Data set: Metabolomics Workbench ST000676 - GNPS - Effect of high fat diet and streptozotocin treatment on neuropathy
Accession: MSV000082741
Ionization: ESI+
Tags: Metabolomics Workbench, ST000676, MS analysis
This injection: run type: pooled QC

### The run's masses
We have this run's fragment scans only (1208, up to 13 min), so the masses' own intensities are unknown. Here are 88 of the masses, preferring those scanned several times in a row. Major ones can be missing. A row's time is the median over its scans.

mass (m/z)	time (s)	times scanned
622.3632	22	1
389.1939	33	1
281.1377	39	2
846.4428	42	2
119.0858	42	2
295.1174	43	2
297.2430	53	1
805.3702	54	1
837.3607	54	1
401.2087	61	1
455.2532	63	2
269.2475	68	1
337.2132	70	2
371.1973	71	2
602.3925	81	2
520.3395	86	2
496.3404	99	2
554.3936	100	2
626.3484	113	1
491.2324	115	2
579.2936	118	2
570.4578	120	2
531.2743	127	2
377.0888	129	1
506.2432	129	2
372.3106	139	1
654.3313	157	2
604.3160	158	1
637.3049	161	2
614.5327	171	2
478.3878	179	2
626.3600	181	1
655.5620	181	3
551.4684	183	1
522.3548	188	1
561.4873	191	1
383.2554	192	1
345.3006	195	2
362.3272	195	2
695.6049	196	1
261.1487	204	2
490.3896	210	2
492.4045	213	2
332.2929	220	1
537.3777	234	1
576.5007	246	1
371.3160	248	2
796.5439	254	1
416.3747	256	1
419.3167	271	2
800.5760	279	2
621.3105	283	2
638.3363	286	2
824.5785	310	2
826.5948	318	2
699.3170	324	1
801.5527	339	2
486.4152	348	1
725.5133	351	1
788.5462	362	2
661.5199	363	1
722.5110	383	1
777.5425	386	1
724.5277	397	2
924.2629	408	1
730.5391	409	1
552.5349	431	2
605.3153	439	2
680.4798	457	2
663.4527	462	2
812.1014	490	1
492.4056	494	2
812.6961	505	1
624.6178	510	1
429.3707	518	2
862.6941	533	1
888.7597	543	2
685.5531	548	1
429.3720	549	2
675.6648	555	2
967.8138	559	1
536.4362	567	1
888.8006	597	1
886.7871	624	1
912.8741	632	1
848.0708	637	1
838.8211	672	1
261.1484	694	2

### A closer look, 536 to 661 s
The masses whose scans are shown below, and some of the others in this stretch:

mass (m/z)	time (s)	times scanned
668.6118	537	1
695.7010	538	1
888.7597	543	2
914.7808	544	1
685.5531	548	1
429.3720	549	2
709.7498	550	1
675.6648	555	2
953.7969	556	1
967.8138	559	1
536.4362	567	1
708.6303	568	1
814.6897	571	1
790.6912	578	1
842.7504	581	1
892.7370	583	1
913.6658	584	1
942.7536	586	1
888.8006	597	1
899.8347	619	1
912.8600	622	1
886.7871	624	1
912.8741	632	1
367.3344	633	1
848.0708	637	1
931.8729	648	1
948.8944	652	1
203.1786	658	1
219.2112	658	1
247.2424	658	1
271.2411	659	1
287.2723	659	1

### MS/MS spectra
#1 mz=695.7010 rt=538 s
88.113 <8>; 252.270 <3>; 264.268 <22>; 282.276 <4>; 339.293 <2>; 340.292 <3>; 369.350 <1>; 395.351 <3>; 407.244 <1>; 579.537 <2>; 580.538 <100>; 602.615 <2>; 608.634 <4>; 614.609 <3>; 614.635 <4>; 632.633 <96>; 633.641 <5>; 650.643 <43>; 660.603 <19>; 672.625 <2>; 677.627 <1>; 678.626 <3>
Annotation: Tentative composition C44H91N2O3+. (p = 0.69).
Peak formulas, by exact mass: 88.113: C5H14N+; 264.268: C18H34N+; 632.633: C42H82NO2+; 650.643: C42H84NO3+

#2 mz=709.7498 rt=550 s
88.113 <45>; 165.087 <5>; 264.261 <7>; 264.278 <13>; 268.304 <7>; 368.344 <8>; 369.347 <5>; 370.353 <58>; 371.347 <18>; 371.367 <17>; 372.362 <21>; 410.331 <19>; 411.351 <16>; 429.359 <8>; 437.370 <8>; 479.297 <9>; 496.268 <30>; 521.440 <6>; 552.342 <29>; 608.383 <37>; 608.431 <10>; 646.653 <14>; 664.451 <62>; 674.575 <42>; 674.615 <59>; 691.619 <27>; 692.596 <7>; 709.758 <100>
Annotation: Small ions: 88.113 C5H14N+.

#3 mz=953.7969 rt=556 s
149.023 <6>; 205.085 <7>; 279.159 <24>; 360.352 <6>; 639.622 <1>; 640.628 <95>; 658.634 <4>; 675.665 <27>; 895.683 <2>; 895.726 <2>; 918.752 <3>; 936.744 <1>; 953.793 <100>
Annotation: Tentative composition C59H105N2O7+. Another ion of the same compound would help confirm this. (p = 0.65).
Peak formulas, by exact mass: 149.023: C8H5O3+; 205.085: C12H13O3+; 279.159: C16H23O4+; 640.628: C43H80N2O+•; 675.665: C45H87O3+; 953.793: C59H105N2O7+ precursor

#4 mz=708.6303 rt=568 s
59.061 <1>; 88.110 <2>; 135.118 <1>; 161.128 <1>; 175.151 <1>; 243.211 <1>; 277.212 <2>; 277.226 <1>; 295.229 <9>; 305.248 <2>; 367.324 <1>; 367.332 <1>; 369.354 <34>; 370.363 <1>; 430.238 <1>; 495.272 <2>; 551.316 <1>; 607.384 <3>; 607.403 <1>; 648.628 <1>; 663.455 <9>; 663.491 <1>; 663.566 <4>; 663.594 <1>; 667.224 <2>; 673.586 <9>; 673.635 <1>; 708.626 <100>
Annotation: Tentative composition C47H82NO3+. This scan alone may not settle the call.

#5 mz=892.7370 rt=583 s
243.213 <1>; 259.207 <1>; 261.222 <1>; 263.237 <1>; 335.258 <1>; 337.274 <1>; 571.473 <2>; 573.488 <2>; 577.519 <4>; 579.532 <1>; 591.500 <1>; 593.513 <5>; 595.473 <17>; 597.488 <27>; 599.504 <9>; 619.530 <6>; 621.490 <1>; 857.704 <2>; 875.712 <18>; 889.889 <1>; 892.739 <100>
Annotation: Level 3: TG 54:8 | C57H94O6 | [M+NH4]+. Only the total of carbons and double bonds is known.
Peak formulas, by exact mass: 261.222: C18H29O+; 337.274: C21H37O3+; 571.473: C37H63O4+; 573.488: C37H65O4+; 577.519: C37H69O4+; 593.513: C37H69O5+; 595.473: C39H63O4+; 597.488: C39H65O4+; 599.504: C39H67O4+; 619.530: C39H71O5+; 857.704: C57H93O5+; 875.712: C57H95O6+; 892.739: C57H98NO6+ precursor

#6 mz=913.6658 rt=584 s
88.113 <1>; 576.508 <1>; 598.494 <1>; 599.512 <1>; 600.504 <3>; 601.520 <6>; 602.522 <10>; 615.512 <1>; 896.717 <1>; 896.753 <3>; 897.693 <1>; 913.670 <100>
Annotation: Comes out with scan 5, and together they fit one molecule, C57H94O6, as [M+NH4]+ there and [M+K]+ here. The ion is then C57H94KO6+.
Peak formulas, by exact mass: 600.504: C41H69K+•; 601.520: C39H69O4+; 602.522: C41H71K+•; 913.670: C57H94KO6+ precursor

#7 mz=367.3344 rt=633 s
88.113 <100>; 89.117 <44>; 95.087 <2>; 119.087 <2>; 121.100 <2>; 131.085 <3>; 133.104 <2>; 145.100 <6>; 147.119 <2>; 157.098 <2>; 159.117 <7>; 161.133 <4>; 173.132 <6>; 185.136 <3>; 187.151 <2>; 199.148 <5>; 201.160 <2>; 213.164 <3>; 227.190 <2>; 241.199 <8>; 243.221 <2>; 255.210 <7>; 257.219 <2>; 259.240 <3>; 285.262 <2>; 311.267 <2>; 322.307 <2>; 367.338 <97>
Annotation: Small ions: 173.132 C13H17+, 159.117 C12H15+, 145.100 C11H13+.

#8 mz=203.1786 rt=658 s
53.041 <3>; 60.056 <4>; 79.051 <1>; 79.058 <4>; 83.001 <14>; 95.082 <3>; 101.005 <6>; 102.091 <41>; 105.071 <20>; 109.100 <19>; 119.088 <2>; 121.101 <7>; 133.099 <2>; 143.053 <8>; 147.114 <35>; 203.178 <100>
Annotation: Ion formula C15H23+; adduct and structure open.

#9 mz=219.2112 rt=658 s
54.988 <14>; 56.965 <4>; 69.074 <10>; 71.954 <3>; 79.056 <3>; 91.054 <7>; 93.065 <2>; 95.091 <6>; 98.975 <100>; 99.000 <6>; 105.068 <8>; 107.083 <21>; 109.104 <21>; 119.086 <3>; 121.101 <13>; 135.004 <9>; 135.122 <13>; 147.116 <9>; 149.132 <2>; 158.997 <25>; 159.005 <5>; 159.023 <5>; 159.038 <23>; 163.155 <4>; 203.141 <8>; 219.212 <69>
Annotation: Tentative composition C16H27+. The call may need more than this one scan. Much of the strong signal is not assigned to this ion.

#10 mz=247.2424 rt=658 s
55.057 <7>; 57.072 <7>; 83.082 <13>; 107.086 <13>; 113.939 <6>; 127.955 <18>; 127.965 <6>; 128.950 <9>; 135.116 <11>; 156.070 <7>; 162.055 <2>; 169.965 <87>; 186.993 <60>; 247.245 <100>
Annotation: Small ions: 135.116 C10H15+, 107.086 C8H11+.

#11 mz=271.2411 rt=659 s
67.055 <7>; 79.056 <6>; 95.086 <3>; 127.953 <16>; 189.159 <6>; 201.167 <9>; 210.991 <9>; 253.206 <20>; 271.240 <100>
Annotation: Small ions: 95.086 C7H11+, 67.055 C5H7+.

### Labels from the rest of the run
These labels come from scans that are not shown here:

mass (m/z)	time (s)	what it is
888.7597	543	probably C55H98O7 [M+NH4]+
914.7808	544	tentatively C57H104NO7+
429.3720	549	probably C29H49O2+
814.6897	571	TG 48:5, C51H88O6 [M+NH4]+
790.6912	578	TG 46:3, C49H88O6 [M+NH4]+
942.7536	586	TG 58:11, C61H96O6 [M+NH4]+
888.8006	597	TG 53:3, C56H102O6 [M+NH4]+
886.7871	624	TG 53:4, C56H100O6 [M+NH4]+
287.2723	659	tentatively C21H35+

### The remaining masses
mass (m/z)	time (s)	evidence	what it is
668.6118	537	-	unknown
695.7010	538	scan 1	tentatively C44H91N2O3+
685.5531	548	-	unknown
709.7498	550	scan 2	unknown
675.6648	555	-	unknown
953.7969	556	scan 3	tentatively C59H105N2O7+
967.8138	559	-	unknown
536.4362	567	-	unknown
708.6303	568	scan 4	tentatively C47H82NO3+
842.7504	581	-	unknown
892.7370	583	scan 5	TG 54:8, C57H94O6 [M+NH4]+
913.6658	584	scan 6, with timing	probably [M+K]+ of the molecule that gives 892.7370 (TG 54:8)
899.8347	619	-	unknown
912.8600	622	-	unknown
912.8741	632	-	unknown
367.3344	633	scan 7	unknown
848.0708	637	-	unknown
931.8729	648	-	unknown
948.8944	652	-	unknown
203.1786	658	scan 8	probably C15H23+
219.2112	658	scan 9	tentatively C16H27+ (the spectrum may be mixed)
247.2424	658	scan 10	unknown
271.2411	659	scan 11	unknown

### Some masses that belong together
- At 583 s, 2 masses probably come from one molecule, TG 54:8 (C57H94O6): 892.7370 [M+NH4]+ and 913.6658 [M+K]+.